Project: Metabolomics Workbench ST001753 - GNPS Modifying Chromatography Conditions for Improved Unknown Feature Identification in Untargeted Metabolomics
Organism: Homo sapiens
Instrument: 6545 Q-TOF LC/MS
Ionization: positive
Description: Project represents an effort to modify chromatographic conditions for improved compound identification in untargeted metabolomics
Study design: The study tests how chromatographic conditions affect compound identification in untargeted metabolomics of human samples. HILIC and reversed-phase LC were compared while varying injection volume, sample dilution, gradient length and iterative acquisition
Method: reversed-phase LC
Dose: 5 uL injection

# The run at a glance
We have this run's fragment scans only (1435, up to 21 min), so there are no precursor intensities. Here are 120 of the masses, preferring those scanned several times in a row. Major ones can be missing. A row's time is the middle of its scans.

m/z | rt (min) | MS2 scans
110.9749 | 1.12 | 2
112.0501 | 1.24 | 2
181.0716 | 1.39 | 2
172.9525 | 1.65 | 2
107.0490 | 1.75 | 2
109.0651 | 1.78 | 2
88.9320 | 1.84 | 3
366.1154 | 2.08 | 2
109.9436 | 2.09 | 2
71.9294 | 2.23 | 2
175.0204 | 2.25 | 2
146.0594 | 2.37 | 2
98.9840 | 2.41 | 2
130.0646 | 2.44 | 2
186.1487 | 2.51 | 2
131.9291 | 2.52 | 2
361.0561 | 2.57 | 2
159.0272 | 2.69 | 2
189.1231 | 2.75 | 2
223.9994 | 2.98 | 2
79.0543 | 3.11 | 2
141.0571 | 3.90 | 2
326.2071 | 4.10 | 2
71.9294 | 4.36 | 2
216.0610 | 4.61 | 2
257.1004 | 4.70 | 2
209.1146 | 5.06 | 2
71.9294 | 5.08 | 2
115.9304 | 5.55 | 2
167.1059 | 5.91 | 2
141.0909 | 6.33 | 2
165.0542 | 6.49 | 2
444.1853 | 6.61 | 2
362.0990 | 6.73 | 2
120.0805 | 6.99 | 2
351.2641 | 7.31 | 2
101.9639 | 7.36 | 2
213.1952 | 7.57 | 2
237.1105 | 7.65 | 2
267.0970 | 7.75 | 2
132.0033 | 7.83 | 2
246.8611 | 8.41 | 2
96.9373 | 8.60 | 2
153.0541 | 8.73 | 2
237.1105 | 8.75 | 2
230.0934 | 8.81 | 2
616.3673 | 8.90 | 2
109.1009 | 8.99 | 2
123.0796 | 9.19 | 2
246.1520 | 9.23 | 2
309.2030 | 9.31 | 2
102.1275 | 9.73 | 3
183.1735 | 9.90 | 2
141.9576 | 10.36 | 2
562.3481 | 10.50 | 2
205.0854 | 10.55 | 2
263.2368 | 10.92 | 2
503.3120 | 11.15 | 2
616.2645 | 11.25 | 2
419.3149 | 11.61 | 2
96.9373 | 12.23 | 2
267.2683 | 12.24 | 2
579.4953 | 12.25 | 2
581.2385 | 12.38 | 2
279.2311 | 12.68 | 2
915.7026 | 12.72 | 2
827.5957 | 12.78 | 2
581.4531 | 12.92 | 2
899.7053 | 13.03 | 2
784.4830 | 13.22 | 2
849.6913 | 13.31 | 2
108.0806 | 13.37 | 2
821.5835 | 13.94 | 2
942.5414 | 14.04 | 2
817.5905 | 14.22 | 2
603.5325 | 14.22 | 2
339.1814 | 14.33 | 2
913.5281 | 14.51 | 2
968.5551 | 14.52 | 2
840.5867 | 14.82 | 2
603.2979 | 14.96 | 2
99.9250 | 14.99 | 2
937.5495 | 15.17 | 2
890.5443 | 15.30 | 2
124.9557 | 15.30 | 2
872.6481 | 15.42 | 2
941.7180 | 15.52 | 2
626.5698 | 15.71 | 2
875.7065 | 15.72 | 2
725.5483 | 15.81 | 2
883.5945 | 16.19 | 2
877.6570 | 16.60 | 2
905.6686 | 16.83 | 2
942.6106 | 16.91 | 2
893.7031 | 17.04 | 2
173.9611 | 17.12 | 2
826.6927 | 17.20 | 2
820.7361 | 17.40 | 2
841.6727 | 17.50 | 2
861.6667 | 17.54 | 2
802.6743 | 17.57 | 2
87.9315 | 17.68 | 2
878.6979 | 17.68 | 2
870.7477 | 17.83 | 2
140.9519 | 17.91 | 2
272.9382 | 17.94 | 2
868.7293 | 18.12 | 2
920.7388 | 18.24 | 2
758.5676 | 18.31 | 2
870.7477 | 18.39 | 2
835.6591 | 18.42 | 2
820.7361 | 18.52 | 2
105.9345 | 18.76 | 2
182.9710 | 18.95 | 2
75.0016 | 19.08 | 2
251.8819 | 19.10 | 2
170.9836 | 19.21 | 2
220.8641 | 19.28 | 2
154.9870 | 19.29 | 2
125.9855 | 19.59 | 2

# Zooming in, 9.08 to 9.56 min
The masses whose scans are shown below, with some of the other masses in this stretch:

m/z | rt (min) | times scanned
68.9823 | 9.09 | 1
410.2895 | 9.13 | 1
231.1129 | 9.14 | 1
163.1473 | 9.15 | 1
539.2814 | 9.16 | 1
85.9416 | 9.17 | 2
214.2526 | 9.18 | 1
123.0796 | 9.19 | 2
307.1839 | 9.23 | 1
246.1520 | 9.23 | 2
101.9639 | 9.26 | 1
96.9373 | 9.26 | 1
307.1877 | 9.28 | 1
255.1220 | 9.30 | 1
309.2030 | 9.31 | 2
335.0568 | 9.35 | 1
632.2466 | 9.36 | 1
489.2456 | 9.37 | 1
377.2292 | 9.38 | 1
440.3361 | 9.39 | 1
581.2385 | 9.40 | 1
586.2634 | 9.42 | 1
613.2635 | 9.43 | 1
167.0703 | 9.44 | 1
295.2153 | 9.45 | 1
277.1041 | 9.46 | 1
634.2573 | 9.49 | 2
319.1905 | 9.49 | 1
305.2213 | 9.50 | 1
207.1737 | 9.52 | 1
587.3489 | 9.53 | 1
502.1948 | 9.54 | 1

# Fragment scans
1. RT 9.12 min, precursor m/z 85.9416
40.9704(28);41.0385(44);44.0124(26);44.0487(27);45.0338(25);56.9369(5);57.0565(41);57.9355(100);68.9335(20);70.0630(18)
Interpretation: Formula: undetermined. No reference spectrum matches.

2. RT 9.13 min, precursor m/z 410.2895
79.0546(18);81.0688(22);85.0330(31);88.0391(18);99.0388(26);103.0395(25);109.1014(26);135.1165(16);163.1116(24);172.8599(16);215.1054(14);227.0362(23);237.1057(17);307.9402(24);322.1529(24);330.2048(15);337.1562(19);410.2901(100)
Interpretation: Ion formula probably C23H40NO5+.

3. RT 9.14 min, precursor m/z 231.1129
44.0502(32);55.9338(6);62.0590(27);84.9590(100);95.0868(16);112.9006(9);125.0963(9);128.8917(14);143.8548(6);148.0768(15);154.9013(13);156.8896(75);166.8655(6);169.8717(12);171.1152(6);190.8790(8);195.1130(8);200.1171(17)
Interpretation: Small ions: 62.0590 C2H8NO+, 44.0502 C2H6N+. Formula: undetermined. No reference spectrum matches.

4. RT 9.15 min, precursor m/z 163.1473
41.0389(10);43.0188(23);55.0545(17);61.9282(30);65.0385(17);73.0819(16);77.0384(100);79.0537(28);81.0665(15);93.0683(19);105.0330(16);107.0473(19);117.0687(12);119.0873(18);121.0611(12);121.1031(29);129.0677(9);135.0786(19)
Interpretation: Ion formula probably C12H19+. The call may need more than this one scan. Much of the strong signal is not assigned to this ion.

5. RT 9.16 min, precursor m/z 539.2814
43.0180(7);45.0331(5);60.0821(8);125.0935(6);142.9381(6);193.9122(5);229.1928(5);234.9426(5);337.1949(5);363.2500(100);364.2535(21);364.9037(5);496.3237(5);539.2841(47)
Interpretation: Losses from the precursor: C6H8O6 to 363.2500. Small ions: 45.0331 C2H5O+, 43.0180 C2H3O+. Formula: undetermined. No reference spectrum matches.

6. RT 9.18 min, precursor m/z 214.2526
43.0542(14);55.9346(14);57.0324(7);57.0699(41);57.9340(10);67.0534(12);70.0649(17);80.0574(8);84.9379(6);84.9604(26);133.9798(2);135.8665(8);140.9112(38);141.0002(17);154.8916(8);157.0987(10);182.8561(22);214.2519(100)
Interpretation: Ion formula probably C14H32N+.

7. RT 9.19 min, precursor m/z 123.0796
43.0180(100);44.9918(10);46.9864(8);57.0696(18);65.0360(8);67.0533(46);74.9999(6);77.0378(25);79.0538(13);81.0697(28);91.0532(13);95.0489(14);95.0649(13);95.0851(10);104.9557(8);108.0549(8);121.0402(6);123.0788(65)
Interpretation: Ion formula probably C8H11O+. Estimated probability 0.55.
Annotated peaks:
- 123.0788 = C8H11O+ precursor
- 95.0851 = C7H11+ (CO lost)
- 95.0489 = C6H7O+ (C2H4 lost)
- 91.0532 = C7H7+ (CH4O lost)
- 81.0697 = C6H9+ (C2H2O lost)
- 79.0538 = C6H7+ (C2H4O lost)
- 77.0378 = C6H5+ (C2H6O lost)
- 67.0533 = C5H7+ (C3H4O lost)
- 57.0696 = C4H9+ (C4H2O lost)
- 43.0180 = C2H3O+ (C6H8 lost)

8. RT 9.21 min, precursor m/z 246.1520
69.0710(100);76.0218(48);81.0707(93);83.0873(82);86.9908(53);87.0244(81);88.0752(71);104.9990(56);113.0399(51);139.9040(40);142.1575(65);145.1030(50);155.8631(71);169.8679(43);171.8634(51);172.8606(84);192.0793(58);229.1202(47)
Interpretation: Small ions: 88.0752 C4H10NO+, 81.0707 C6H9+, 69.0710 C5H9+. Formula: undetermined. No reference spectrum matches.

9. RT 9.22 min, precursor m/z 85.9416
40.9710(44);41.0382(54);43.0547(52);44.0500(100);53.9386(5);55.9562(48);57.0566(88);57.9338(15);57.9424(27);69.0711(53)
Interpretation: Formula: undetermined. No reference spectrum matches.

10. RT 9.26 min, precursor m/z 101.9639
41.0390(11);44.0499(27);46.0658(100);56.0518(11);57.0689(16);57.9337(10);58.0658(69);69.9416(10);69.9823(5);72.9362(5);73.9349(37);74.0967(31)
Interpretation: Formula: undetermined. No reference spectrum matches.

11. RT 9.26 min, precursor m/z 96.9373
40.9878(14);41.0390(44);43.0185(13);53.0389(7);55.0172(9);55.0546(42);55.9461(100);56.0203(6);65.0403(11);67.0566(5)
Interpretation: Formula: undetermined. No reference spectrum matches.

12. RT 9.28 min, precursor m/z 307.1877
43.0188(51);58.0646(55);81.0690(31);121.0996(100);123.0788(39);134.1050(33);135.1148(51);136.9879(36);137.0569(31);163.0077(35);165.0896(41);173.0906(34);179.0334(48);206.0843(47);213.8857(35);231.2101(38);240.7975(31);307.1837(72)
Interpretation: Small ions: 58.0646 C3H8N+, 43.0188 C2H3O+. Formula: undetermined. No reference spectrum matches.

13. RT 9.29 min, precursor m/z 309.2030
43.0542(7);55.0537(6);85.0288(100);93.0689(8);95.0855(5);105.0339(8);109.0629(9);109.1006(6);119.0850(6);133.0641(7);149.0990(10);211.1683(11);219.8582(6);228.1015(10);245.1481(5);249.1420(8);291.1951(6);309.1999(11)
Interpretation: Small ions: 109.1006 C8H13+, 95.0855 C7H11+, 85.0288 C4H5O2+, 55.0537 C4H7+, 43.0542 C3H7+. Formula: undetermined. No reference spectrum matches.

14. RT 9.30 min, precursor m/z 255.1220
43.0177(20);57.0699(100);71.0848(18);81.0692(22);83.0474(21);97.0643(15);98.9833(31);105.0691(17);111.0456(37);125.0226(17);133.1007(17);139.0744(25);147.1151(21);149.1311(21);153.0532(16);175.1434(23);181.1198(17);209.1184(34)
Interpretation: Ion formula probably C13H19O5+. Estimated probability 0.83.
Candidates for C13H18O5 [M+H]+, with the chance of each:
- 3-(4-hexyl-2,5-dioxofuran-3-yl)propanoic acid, CCCCCCC1=C(CCC(=O)O)C(=O)OC1=O: 0.06
- CC(C)(C)C(=O)OC1C2CCC3C(=O)OC1C3O2: 0.04
- something else: 0.90
Annotated peaks:
- 209.1184 = C12H17O3+ (CH2O2 lost)
- 149.1311 = C11H17+ (C2H2O5 lost)
- 139.0744 = C8H11O2+ (C5H8O3 lost)
- 133.1007 = C10H13+ (C3H6O5 lost)
- 125.0226 = C6H5O3+ (C7H14O2 lost)
- 105.0691 = C8H9+ (C5H10O5 lost)
- 97.0643 = C6H9O+ (C7H10O4 lost)
- 81.0692 = C6H9+ (C7H10O5 lost)
- 71.0848 = C5H11+ (C8H8O5 lost)
- 57.0699 = C4H9+ (C9H10O5 lost)
- 43.0177 = C2H3O+

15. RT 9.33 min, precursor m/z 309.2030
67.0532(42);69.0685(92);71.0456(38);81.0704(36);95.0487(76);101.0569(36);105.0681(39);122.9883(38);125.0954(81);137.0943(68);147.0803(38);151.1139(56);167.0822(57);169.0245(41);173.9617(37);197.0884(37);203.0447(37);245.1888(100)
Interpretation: Small ions: 81.0704 C6H9+. Formula: undetermined. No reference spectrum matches.

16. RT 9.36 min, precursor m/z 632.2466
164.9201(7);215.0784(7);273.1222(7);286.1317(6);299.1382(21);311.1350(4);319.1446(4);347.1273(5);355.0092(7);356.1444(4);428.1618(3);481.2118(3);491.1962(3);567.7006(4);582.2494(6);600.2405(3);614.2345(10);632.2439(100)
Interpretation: Losses from the precursor: H2O to 614.2345. Formula: undetermined. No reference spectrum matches.

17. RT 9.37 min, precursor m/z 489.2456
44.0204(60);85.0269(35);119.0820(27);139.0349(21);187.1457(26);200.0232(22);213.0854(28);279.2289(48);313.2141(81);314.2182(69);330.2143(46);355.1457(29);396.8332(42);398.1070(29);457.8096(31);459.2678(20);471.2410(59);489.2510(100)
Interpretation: Losses from the precursor: C6H8O6 to 313.2141. Formula: undetermined. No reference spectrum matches.

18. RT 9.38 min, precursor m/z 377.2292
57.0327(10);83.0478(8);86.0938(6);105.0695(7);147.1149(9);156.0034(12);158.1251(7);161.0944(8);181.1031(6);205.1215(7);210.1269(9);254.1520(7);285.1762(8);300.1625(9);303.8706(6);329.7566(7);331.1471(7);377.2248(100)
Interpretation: Small ions: 105.0695 C8H9+, 57.0327 C3H5O+. Formula: undetermined. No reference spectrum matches.

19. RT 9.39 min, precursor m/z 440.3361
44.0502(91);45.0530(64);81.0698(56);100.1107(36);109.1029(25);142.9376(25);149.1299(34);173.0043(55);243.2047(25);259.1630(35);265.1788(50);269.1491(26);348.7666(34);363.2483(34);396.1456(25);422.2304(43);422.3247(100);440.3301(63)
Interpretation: Losses from the precursor: H2O to 422.3247. Small ions: 81.0698 C6H9+, 44.0502 C2H6N+. Formula: undetermined. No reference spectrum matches.

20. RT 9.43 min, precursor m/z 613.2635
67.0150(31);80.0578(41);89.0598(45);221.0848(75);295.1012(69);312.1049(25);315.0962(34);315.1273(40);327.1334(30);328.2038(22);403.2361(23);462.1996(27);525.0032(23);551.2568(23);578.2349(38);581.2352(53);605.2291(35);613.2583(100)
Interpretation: Losses from the precursor: CH4O to 581.2352. Small ions: 89.0598 C4H9O2+. Often a marker: 89.0598 (polyethylene glycol unit); isomers are possible. Formula: undetermined. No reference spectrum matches.

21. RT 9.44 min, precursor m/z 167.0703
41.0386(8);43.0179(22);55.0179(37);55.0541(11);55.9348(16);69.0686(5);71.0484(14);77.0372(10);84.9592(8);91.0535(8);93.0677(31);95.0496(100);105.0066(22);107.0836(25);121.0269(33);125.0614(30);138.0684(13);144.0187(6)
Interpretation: C9H11O3+; most likely C9H10O3 as [M+H]+. No structure assigned. Estimated probability 0.89.
Annotated peaks:
- 138.0684 = C8H10O2+•
- 95.0496 = C6H7O+ (C3H4O2 lost)
- 91.0535 = C7H7+ (C2H4O3 lost)
- 71.0484 = C4H7O+ (C5H4O2 lost)
- 69.0686 = C5H9+ (C4H2O3 lost)
- 55.0541 = C4H7+ (C5H4O3 lost)
- 55.0179 = C3H3O+ (C6H8O2 lost)
- 43.0179 = C2H3O+ (C7H8O2 lost)
- 41.0386 = C3H5+ (C6H6O3 lost)

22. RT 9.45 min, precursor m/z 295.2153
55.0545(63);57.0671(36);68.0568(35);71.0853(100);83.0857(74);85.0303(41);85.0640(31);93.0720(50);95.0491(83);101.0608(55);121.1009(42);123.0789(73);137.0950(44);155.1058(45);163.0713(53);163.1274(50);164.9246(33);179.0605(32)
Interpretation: Small ions: 121.1009 C9H13+, 83.0857 C6H11+, 71.0853 C5H11+, 55.0545 C4H7+. Formula: undetermined. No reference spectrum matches.

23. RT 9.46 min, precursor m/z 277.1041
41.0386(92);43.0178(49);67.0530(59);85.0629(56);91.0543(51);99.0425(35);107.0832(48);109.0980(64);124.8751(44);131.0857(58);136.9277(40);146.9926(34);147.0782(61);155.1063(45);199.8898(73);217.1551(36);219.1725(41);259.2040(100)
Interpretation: Small ions: 131.0857 C10H11+, 91.0543 C7H7+, 43.0178 C2H3O+, 41.0386 C3H5+. Often a marker: 91.0543 (benzyl or tropylium); isomers are possible. Formula: undetermined. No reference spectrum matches.

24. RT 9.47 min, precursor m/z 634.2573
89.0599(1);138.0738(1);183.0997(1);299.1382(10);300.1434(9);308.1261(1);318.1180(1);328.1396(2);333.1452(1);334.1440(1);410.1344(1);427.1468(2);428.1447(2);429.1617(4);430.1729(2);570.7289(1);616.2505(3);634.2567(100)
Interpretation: Small ions: 89.0599 C4H9O2+. Formula: undetermined. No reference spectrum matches.

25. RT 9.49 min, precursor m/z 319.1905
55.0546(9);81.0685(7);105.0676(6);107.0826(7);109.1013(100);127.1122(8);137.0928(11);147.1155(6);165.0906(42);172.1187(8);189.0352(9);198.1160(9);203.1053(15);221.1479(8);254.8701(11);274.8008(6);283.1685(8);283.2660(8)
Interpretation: C19H27O4+; most likely C19H26O4 as [M+H]+. No structure assigned. Estimated probability 0.71.
Candidates for C19H26O4 [M+H]+, with the chance of each:
- CC(C)=CCCC(C)=CCC(C=O)=CCCC1=CC(=O)OC1O: 0.13
- COC(=O)CC1(C(=O)OC2(C(C)C)C=CCC2)CC2C=CC1C2: 0.04
- something else: 0.83
Annotated peaks:
- 283.1685 = C19H23O2+ (2 H2O lost)
- 203.1053 = C13H15O2+ (C6H12O2 lost)
- 165.0906 = C10H13O2+ (C9H14O2 lost)
- 147.1155 = C11H15+ (C8H12O4 lost)
- 127.1122 = C8H15O+ (C11H12O3 lost)
- 109.1013 = C8H13+
- 55.0546 = C4H7+

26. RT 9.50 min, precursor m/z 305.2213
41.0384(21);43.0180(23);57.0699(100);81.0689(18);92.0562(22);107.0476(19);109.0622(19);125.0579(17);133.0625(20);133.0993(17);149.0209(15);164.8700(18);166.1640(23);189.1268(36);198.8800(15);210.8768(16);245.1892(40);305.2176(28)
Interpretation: Small ions: 57.0699 C4H9+, 43.0180 C2H3O+, 41.0384 C3H5+. Candidate ion formulas, none certain: C18H29N2O2+, score 0.13. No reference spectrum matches.

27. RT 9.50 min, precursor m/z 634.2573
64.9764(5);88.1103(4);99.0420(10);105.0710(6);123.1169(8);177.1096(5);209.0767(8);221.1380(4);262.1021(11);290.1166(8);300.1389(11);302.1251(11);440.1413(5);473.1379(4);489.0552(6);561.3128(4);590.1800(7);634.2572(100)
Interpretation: Small ions: 123.1169 C9H15+. Formula: undetermined. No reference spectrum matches.

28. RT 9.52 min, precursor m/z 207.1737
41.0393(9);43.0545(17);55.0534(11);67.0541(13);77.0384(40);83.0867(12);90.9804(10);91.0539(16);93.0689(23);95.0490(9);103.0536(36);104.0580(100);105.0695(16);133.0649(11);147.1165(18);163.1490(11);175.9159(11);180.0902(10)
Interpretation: C14H23O+; most likely C14H22O as [M+H]+. No structure assigned. Estimated probability 0.85.
Candidates for C14H22O [M+H]+, with the chance of each:
- 2,4-di-tert-Butylphenol, CC(C)(C)c1ccc(O)c(C(C)(C)C)c1: 0.09
- 2,6-Di-tert-butylphenol, CC(C)(C)c1cccc(C(C)(C)C)c1O: 0.08
- 2,5-Di-tert-butylphenol, CC(C)(C)c1ccc(C(C)(C)C)c(O)c1: 0.03
- something else: 0.80
Annotated peaks:
- 163.1490 = C12H19+ (C2H4O lost)
- 147.1165 = C11H15+ (C3H8O lost)
- 105.0695 = C8H9+ (C6H14O lost)
- 103.0536 = C8H7+
- 95.0490 = C6H7O+ (C8H16 lost)
- 93.0689 = C7H9+ (C7H14O lost)
- 91.0539 = C7H7+ (C7H16O lost)
- 77.0384 = C6H5+ (C8H18O lost)
- 67.0541 = C5H7+ (C9H16O lost)
- 55.0534 = C4H7+ (C10H16O lost)
- 43.0545 = C3H7+ (C11H16O lost)
- 41.0393 = C3H5+ (C11H18O lost)

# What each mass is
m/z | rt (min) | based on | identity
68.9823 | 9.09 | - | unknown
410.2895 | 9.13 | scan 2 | tentatively C23H40NO5+
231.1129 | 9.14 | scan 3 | unknown
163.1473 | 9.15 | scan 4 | tentatively C12H19+ (the spectrum may be mixed)
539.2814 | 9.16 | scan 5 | unknown
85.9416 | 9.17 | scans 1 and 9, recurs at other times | unknown (perhaps background, or a peak's tail)
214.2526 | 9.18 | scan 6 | tentatively C14H32N+
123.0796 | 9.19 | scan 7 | tentatively C8H11O+
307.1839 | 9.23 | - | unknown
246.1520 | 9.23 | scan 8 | unknown
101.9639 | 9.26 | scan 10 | unknown
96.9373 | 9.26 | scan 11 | unknown
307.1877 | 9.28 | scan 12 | unknown
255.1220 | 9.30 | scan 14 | tentatively C13H19O5+
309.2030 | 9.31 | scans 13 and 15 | unknown
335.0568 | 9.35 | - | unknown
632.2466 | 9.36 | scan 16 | unknown
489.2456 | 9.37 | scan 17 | unknown
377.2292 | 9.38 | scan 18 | unknown
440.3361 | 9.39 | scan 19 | unknown
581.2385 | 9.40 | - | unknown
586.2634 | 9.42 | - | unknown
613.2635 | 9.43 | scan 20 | unknown
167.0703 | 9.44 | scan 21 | probably C9H10O3 [M+H]+
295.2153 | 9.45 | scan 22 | unknown
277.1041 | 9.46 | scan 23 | unknown
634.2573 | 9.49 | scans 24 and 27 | unknown
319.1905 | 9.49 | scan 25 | probably C19H26O4 [M+H]+
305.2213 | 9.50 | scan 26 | unknown
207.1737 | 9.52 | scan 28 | probably C14H22O [M+H]+
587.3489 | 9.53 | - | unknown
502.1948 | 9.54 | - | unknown